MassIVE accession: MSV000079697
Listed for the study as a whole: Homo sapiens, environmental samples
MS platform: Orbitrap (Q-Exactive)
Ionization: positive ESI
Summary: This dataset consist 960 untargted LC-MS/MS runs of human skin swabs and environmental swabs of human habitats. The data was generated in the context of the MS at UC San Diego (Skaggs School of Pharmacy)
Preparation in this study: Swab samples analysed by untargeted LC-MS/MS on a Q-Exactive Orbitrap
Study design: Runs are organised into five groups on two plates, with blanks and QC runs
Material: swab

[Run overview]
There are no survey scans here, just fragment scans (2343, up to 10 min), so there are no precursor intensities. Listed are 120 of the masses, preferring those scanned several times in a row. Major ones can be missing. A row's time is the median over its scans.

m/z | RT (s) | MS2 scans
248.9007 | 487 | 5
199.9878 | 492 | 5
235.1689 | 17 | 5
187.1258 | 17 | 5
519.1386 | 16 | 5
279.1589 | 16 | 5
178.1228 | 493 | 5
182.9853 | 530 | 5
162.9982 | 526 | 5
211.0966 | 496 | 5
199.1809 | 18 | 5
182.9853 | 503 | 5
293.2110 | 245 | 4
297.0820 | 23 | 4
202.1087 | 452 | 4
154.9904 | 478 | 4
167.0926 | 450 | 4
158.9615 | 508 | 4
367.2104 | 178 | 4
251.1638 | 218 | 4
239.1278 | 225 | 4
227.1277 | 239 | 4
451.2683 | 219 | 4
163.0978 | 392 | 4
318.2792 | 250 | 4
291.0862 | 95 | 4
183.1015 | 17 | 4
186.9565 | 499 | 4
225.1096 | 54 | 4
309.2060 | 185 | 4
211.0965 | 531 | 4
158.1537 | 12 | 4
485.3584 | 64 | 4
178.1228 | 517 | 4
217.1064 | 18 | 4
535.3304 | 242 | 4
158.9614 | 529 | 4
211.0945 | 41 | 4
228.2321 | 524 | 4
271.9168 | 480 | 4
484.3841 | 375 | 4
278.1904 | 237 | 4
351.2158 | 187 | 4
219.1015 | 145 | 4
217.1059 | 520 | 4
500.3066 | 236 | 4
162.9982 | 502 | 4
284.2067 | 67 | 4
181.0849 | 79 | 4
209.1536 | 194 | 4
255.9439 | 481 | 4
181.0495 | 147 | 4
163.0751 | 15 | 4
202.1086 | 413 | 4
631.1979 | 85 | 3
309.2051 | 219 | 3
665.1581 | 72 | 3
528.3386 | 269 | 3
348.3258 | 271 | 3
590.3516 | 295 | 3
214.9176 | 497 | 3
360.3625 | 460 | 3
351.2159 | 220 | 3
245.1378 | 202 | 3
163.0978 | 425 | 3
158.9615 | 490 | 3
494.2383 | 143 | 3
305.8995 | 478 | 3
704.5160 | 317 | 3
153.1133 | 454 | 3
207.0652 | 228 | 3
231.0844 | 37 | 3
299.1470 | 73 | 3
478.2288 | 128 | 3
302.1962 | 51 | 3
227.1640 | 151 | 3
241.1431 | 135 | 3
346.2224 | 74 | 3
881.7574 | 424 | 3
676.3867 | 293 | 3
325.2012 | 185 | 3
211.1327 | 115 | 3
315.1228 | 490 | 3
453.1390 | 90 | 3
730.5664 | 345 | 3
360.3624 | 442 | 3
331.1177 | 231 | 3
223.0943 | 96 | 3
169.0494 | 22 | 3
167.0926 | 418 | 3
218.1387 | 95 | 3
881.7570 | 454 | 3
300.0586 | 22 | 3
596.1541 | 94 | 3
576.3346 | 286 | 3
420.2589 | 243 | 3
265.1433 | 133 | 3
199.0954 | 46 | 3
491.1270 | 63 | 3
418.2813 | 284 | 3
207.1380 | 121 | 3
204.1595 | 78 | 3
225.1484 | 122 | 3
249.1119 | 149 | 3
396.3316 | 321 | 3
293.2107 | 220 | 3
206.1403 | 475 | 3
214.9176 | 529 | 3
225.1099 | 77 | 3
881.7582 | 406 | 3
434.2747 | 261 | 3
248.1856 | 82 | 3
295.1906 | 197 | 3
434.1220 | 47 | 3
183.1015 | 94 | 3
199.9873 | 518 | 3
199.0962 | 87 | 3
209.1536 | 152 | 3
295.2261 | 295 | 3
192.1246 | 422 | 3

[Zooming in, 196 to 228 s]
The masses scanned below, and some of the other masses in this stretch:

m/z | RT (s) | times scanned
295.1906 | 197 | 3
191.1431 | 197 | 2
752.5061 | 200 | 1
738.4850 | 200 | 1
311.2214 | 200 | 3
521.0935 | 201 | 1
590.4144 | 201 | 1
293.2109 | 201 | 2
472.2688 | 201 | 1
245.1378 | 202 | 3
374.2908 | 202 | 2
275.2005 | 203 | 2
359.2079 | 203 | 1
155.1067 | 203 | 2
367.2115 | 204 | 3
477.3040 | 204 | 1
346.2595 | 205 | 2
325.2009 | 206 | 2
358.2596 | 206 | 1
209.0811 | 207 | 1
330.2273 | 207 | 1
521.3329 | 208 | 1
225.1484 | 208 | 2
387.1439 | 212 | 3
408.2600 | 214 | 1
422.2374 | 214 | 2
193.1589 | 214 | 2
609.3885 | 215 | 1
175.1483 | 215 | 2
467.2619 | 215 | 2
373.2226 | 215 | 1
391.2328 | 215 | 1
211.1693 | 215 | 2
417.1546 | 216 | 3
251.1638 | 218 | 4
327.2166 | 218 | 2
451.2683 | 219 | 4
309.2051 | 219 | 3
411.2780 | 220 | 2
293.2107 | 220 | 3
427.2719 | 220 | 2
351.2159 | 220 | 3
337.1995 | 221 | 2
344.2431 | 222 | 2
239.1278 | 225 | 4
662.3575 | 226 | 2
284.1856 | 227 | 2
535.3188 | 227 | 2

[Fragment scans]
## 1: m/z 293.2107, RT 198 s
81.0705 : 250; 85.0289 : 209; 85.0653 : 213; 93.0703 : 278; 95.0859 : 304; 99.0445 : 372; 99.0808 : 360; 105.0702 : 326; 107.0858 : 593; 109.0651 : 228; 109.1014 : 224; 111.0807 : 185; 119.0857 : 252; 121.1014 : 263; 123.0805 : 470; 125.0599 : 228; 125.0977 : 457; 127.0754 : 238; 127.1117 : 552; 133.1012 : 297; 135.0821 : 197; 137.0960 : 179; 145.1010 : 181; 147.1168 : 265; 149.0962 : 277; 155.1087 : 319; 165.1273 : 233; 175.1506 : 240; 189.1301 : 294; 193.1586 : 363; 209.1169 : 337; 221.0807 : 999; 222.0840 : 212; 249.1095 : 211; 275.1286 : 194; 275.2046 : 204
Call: The ion is C18H29O3+. Estimated probability 1.00.
Annotated peaks: 209.1169 C12H17O3+ (loss of C6H12); 193.1586 C13H21O+; 165.1273 C11H17O+; 149.0962 C10H13O+; 147.1168 C11H15+; 145.1010 C11H13+; 137.0960 C9H13O+; 133.1012 C10H13+; 127.1117 C8H15O+; 127.0754 C7H11O2+; 125.0599 C7H9O2+; 123.0805 C8H11O+; 121.1014 C9H13+; 119.0857 C9H11+; 111.0807 C7H11O+; 109.1014 C8H13+; 109.0651 C7H9O+; 107.0858 C8H11+; 105.0702 C8H9+; 99.0808 C6H11O+; 99.0445 C5H7O2+; 95.0859 C7H11+; 93.0703 C7H9+; 85.0653 C5H9O+; 85.0289 C4H5O2+; 81.0705 C6H9+

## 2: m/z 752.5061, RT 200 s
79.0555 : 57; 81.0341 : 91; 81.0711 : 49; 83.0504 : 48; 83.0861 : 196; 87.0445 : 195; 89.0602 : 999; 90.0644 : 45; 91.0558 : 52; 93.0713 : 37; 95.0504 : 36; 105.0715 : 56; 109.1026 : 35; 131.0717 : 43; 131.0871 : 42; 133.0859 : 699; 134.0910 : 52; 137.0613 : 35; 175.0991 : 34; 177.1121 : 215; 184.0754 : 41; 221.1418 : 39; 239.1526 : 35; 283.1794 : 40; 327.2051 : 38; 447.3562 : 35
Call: Small ions: 133.0859 C6H13O3+, 89.0602 C4H9O2+, 87.0445 C4H7O2+, 83.0861 C6H11+, 81.0341 C5H5O+. Possible markers: 133.0859 (polyethylene glycol unit), 89.0602 (polyethylene glycol unit).

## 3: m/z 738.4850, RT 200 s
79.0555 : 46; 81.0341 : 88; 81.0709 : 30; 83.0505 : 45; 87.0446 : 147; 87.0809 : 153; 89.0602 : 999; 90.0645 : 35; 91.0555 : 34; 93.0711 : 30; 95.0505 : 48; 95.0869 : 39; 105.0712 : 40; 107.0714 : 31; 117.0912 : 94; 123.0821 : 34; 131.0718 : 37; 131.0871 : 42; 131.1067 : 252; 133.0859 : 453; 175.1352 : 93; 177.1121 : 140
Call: Likely formula C33H68O16 ([M+NH4]+, ion C33H72NO16+). Estimated probability 0.85. Likely class: Organooxygen compounds.
Annotated peaks: 177.1121 C8H17O4+; 133.0859 C6H13O3+; 131.1067 C7H15O2+; 117.0912 C6H13O2+; 89.0602 C4H9O2+; 87.0809 C5H11O+; 87.0446 C4H7O2+; 81.0341 C5H5O+
Ranked candidates for C33H68O16 [M+NH4]+: CCCOCCOCCOCCOCCOCCOCCOCCOCCOCCOCCOCCOCCOCCOCCOCCO: 0.18; CC(C)OCCOCCOCCOCCOCCOCCOCCOCCOCCOCCOCCOCCOCCOCCOCCO (in silico): 0.03; none of these: 0.79

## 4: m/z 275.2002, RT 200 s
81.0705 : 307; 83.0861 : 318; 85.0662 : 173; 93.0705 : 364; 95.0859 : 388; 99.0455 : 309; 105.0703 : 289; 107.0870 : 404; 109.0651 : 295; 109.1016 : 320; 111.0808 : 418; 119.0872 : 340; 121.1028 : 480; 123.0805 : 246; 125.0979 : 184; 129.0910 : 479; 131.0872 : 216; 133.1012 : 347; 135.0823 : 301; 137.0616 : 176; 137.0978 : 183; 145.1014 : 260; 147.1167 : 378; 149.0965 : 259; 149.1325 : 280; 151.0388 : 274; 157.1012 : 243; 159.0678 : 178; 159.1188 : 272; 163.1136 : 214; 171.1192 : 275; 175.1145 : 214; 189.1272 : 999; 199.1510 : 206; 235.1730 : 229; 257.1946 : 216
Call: Small ions: 157.1012 C12H13+, 149.1325 C11H17+, 149.0965 C10H13O+, 147.1167 C11H15+, 145.1014 C11H13+, 133.1012 C10H13+, 129.0910 C7H13O2+, 123.0805 C8H11O+, 111.0808 C7H11O+, 109.1016 C8H13+, 109.0651 C7H9O+, 105.0703 C8H9+, 95.0859 C7H11+, 93.0705 C7H9+, 83.0861 C6H11+, 81.0705 C6H9+.

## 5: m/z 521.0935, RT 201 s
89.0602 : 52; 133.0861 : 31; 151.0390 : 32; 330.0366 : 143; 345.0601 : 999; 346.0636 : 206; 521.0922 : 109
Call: [M+H]+ of C23H20O14; a weak lead is COc1c(-c2ccc(OC3OC(C(=O)O)C(O)C(O)C3O)c(O)c2)oc2cc3c(c(O)c2c1=O)OCO3 or something close to it. Estimated probability 0.51. Likely class: Flavonoids.
Annotated peaks: 521.0922 precursor; 345.0601 C17H13O8+; 330.0366 C16H10O8+•; 89.0602 C4H9O2+
Ranked candidates for C23H20O14 [M+H]+: COc1c(-c2ccc(OC3OC(C(=O)O)C(O)C(O)C3O)c(O)c2)oc2cc3c(c(O)c2c1=O)OCO3: 0.24; none of these: 0.76

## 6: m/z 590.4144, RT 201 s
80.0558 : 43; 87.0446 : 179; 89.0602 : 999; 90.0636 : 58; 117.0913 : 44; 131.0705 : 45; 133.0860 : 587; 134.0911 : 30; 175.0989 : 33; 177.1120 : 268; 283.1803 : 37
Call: Small ions: 133.0860 C6H13O3+, 89.0602 C4H9O2+, 87.0446 C4H7O2+. Possible markers: 133.0860 (polyethylene glycol unit), 89.0602 (polyethylene glycol unit).

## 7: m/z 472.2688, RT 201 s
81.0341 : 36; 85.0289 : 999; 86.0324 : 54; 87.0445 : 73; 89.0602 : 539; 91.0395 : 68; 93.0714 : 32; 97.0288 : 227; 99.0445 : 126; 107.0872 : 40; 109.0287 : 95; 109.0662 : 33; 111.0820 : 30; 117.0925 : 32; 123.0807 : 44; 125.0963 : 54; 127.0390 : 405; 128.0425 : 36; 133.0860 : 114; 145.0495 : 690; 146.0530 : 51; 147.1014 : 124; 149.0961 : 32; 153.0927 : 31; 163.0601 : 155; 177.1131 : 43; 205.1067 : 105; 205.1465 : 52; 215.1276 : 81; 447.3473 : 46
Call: Ranked ion formulas (unconfirmed): C27H38NO6+, score 0.88. Assuming C27H38NO6+: fragments: 215.1276 C11H19O4+, 205.1067 C9H17O5+, 163.0601 C6H11O5+, 147.1014 C7H15O3+, 145.0495 C6H9O4+, 127.0390 C6H7O3+, 125.0963 C8H13O+, 123.0807 C8H11O+, 109.0287 C6H5O2+, 99.0445 C5H7O2+, 97.0288 C5H5O2+, 91.0395 C3H7O3+, 87.0445 C4H7O2+, 85.0289 C4H5O2+.

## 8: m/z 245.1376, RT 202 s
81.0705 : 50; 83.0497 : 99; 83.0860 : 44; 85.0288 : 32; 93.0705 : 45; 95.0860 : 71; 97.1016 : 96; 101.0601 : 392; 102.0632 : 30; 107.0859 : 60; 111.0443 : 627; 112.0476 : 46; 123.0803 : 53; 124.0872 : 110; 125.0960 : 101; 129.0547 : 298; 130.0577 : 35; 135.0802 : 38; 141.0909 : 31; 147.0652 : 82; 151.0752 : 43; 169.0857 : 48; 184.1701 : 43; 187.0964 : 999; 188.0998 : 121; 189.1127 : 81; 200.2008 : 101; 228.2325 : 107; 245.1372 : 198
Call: The ion is C12H21O5+. This scan alone may not settle the call. Estimated probability 0.91.
Annotated peaks: 245.1372 precursor; 189.1127 C9H17O4+ (loss of C3H4O); 187.0964 C9H15O4+ (loss of C3H6O); 169.0857 C9H13O3+ (loss of C3H8O2); 151.0752 C9H11O2+; 147.0652 C6H11O4+ (loss of C6H10O); 129.0547 C6H9O3+; 125.0960 C8H13O+; 123.0803 C8H11O+; 111.0443 C6H7O2+; 107.0859 C8H11+; 101.0601 C5H9O2+; 97.1016 C7H13+; 95.0860 C7H11+; 93.0705 C7H9+; 83.0860 C6H11+; 83.0497 C5H7O+; 81.0705 C6H9+

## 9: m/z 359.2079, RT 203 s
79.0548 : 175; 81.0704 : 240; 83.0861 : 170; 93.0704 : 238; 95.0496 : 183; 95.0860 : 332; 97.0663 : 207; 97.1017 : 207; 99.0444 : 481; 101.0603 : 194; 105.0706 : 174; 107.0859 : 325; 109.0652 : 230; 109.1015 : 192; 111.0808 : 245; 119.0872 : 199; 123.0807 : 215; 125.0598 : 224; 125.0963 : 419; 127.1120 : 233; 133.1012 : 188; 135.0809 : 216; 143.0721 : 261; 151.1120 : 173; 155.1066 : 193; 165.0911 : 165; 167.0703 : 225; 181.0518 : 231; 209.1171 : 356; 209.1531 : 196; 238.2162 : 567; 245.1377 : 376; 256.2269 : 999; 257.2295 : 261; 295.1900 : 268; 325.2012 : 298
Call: Small ions: 155.1066 C9H15O2+, 151.1120 C10H15O+, 135.0809 C9H11O+, 133.1012 C10H13+, 127.1120 C8H15O+, 125.0963 C8H13O+, 125.0598 C7H9O2+, 123.0807 C8H11O+, 111.0808 C7H11O+, 109.1015 C8H13+, 109.0652 C7H9O+, 107.0859 C8H11+, 105.0706 C8H9+, 101.0603 C5H9O2+, 99.0444 C5H7O2+, 97.1017 C7H13+, 95.0860 C7H11+, 95.0496 C6H7O+, 93.0704 C7H9+, 83.0861 C6H11+, 81.0704 C6H9+, 79.0548 C6H7+.

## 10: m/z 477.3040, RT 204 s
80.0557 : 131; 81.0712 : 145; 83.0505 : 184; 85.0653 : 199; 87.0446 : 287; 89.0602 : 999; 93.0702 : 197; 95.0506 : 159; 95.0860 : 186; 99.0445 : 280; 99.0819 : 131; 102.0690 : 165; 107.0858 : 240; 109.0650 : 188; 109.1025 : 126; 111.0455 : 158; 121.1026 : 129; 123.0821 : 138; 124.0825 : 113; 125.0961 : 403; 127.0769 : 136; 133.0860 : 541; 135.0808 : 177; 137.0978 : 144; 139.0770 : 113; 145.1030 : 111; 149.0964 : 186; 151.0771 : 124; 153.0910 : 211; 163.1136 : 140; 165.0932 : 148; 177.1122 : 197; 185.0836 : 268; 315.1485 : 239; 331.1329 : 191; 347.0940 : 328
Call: Small ions: 149.0964 C10H13O+, 135.0808 C9H11O+, 133.0860 C6H13O3+, 125.0961 C8H13O+, 109.0650 C7H9O+, 107.0858 C8H11+, 99.0445 C5H7O2+, 95.0860 C7H11+, 93.0702 C7H9+, 89.0602 C4H9O2+, 87.0446 C4H7O2+, 85.0653 C5H9O+. Possible markers: 133.0860 (polyethylene glycol unit), 89.0602 (polyethylene glycol unit).

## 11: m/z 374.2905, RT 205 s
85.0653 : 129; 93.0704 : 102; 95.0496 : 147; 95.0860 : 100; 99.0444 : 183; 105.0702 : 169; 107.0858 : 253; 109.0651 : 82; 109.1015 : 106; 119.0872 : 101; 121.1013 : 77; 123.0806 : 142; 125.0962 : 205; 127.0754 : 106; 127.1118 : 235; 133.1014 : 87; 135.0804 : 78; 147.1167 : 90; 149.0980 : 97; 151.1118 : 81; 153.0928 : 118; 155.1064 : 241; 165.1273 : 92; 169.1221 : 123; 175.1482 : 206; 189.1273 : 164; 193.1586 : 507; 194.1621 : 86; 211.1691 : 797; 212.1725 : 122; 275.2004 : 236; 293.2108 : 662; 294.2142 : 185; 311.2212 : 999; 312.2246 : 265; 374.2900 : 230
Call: Best ion formula, uncertain: C20H40NO5+. This scan alone may not settle the call. Estimated probability 0.87.
Annotated peaks: 374.2900 precursor; 311.2212 C18H31O4+; 293.2108 C18H29O3+; 275.2004 C18H27O2+; 211.1691 C13H23O2+; 193.1586 C13H21O+; 189.1273 C13H17O+; 175.1482 C13H19+; 169.1221 C10H17O2+; 165.1273 C11H17O+; 155.1064 C9H15O2+; 151.1118 C10H15O+; 147.1167 C11H15+; 135.0804 C9H11O+; 133.1014 C10H13+; 127.1118 C8H15O+; 127.0754 C7H11O2+; 125.0962 C8H13O+; 123.0806 C8H11O+; 121.1013 C9H13+; 109.1015 C8H13+; 109.0651 C7H9O+; 107.0858 C8H11+; 105.0702 C8H9+; 99.0444 C5H7O2+; 95.0860 C7H11+; 95.0496 C6H7O+; 93.0704 C7H9+; 85.0653 C5H9O+

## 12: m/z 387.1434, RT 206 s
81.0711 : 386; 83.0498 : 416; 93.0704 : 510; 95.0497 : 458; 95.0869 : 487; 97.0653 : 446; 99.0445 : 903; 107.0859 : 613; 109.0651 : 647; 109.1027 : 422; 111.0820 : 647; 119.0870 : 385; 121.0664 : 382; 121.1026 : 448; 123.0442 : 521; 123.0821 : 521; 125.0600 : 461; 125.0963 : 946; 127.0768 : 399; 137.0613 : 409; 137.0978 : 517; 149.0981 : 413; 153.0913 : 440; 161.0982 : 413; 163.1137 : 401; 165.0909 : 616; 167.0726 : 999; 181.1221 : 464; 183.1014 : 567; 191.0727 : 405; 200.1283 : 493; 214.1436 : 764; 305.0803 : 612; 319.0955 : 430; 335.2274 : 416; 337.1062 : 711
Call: Best ion formula, uncertain: C21H23O7+.

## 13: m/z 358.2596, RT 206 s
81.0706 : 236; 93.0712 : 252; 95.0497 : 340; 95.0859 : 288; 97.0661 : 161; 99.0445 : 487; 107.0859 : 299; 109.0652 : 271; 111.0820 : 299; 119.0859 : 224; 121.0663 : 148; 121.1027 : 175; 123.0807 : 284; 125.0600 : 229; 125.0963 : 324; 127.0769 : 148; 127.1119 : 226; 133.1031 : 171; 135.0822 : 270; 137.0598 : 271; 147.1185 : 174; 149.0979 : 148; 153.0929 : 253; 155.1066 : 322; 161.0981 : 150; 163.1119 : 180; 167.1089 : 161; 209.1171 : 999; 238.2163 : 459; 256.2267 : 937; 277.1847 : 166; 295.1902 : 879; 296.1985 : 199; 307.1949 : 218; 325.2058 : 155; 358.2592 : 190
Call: Best ion formula, uncertain: C19H36NO5+. This scan alone may not settle the call. Estimated probability 0.72.
Annotated peaks: 358.2592 precursor; 296.1985 C17H28O4+•; 295.1902 C17H27O4+; 256.2267 C15H30NO2+; 238.2163 C15H28NO+; 163.1119 C11H15O+; 155.1066 C9H15O2+; 137.0598 C8H9O2+; 127.1119 C8H15O+; 125.0963 C8H13O+; 125.0600 C7H9O2+; 123.0807 C8H11O+; 119.0859 C9H11+; 109.0652 C7H9O+; 107.0859 C8H11+; 99.0445 C5H7O2+; 95.0859 C7H11+; 95.0497 C6H7O+; 81.0706 C6H9+

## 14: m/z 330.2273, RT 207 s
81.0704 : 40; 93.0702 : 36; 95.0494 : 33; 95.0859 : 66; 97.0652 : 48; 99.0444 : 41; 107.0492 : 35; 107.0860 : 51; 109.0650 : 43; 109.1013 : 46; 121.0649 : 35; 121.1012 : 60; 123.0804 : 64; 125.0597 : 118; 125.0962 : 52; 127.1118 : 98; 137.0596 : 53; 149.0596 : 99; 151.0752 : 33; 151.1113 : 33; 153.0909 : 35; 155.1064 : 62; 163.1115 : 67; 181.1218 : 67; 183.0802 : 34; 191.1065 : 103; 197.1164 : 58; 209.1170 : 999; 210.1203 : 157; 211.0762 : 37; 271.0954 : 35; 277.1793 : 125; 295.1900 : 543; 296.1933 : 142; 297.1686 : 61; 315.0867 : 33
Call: Likely formula C17H28O5 ([M+NH4]+, ion C17H32NO5+). Much of the strong signal is not assigned to this ion.

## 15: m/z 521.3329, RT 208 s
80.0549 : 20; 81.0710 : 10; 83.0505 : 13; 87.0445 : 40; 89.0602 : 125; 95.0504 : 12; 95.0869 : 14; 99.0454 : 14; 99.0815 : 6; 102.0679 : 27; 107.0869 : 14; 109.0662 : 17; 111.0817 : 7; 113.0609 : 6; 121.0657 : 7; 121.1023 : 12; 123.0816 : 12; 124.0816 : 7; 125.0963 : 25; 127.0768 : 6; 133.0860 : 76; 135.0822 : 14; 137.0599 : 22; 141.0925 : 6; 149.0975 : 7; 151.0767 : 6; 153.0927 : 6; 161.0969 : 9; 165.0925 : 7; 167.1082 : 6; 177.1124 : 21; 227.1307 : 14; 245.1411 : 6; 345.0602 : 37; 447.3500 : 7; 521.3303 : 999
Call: Small ions: 133.0860 C6H13O3+, 125.0963 C8H13O+, 89.0602 C4H9O2+, 87.0445 C4H7O2+. Possible markers: 133.0860 (polyethylene glycol unit), 89.0602 (polyethylene glycol unit).

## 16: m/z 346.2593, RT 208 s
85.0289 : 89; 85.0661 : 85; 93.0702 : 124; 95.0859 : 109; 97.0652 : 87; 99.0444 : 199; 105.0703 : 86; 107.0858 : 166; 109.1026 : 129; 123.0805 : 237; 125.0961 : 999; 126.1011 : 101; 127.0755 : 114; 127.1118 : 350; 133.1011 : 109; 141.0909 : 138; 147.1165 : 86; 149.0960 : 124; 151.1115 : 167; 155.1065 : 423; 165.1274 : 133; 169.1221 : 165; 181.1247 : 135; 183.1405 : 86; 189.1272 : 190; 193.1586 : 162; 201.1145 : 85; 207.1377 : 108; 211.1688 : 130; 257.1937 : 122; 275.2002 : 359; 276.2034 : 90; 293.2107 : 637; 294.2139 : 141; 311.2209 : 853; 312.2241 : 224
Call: Likely formula C18H32O5 ([M+NH4]+, ion C18H36NO5+). Estimated probability 0.89.
Annotated peaks: 293.2107 C18H29O3+ (loss of 2 H2O + NH3); 275.2002 C18H27O2+; 211.1688 C13H23O2+; 189.1272 C13H17O+; 169.1221 C10H17O2+; 165.1274 C11H17O+; 155.1065 C9H15O2+; 151.1115 C10H15O+; 149.0960 C10H13O+; 147.1165 C11H15+; 141.0909 C8H13O2+; 133.1011 C10H13+; 127.1118 C8H15O+; 127.0755 C7H11O2+; 125.0961 C8H13O+; 123.0805 C8H11O+; 107.0858 C8H11+; 105.0703 C8H9+; 99.0444 C5H7O2+; 97.0652 C6H9O+; 95.0859 C7H11+; 93.0702 C7H9+; 85.0289 C4H5O2+

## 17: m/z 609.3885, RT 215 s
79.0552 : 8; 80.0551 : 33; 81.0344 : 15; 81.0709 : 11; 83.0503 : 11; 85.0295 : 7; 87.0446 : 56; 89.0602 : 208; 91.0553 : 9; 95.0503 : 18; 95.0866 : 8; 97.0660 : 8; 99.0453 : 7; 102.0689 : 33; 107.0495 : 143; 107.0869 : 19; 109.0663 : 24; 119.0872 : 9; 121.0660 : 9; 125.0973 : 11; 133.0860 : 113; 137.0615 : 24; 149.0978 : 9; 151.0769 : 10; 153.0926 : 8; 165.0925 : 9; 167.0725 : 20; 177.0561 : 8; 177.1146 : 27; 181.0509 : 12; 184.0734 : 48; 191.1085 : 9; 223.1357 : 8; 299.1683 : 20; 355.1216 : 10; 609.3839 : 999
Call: Small ions: 133.0860 C6H13O3+, 107.0495 C7H7O+, 89.0602 C4H9O2+, 87.0446 C4H7O2+. Possible markers: 133.0860 (polyethylene glycol unit), 89.0602 (polyethylene glycol unit).

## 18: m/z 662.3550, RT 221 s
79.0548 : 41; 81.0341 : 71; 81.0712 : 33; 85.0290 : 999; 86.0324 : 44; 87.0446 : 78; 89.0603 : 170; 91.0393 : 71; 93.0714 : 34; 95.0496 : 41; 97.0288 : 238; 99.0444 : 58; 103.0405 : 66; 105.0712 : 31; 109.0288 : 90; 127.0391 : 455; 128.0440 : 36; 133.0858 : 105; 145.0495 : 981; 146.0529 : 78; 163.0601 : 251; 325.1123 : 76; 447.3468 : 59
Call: Small ions: 133.0858 C6H13O3+, 127.0391 C6H7O3+, 109.0288 C6H5O2+, 99.0444 C5H7O2+, 97.0288 C5H5O2+, 91.0393 C3H7O3+, 89.0603 C4H9O2+, 87.0446 C4H7O2+, 85.0290 C4H5O2+, 81.0341 C5H5O+. Possible markers: 89.0603 (polyethylene glycol unit). Ranked ion formulas (unconfirmed): C35H52NO11+, score 0.12.

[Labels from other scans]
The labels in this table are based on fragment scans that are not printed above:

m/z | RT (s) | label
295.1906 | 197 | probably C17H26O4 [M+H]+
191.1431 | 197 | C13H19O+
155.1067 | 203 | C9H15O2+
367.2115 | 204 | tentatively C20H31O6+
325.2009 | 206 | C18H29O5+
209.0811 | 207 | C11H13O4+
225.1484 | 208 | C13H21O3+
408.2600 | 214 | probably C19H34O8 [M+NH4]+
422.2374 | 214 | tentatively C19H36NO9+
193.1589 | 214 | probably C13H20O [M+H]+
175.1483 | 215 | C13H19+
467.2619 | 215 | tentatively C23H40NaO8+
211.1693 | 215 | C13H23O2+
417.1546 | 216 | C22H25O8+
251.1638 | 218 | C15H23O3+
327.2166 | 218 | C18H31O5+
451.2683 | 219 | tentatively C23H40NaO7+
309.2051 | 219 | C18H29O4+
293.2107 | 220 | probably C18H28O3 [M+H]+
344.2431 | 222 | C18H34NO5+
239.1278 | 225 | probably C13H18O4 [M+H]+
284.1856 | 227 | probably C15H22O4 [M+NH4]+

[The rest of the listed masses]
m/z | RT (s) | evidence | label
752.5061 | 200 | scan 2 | unassigned
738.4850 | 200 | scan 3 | probably C33H68O16 [M+NH4]+
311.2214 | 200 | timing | probably [M+H-H2O]+ of the molecule that gives 346.2595 (C18H32O5)
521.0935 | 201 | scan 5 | tentatively COc1c(-c2ccc(OC3OC(C(=O)O)C(O)C(O)C3O)c(O)c2)oc2cc3c(c(O)c2c1=O)OCO3 or an isomer, C23H20O14 [M+H]+
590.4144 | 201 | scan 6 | unassigned
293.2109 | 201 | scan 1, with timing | probably [M+H-2H2O]+ of the molecule that gives 346.2595 (C18H32O5)
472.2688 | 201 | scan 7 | unassigned
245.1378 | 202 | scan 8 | probably C12H21O5+
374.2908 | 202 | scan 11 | tentatively C20H40NO5+
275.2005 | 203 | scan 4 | unassigned
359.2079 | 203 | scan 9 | unassigned
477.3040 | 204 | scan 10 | unassigned
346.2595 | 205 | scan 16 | probably C18H32O5 [M+NH4]+
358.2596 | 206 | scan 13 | tentatively C19H36NO5+
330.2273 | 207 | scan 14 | probably C17H28O5 [M+NH4]+ (the spectrum may be mixed)
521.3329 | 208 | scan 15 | unassigned
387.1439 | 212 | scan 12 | tentatively C21H23O7+
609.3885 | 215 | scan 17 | unassigned
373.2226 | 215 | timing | probably [M+H-H2O]+ of the molecule that gives 408.2600 (C19H34O8)
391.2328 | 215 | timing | probably [M+H]+ of the molecule that gives 408.2600 (C19H34O8)
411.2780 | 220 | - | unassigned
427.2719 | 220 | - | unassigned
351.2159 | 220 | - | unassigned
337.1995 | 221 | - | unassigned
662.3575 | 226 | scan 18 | unassigned
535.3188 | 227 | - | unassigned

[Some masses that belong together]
- At 205 s, 3 masses probably come from one molecule, C18H32O5: 346.2595 [M+NH4]+, 311.2214 [M+H-H2O]+ and 293.2109 [M+H-2H2O]+.
- At 214 s, 3 masses probably come from one molecule, C19H34O8: 408.2600 [M+NH4]+, 391.2328 [M+H]+ and 373.2226 [M+H-H2O]+.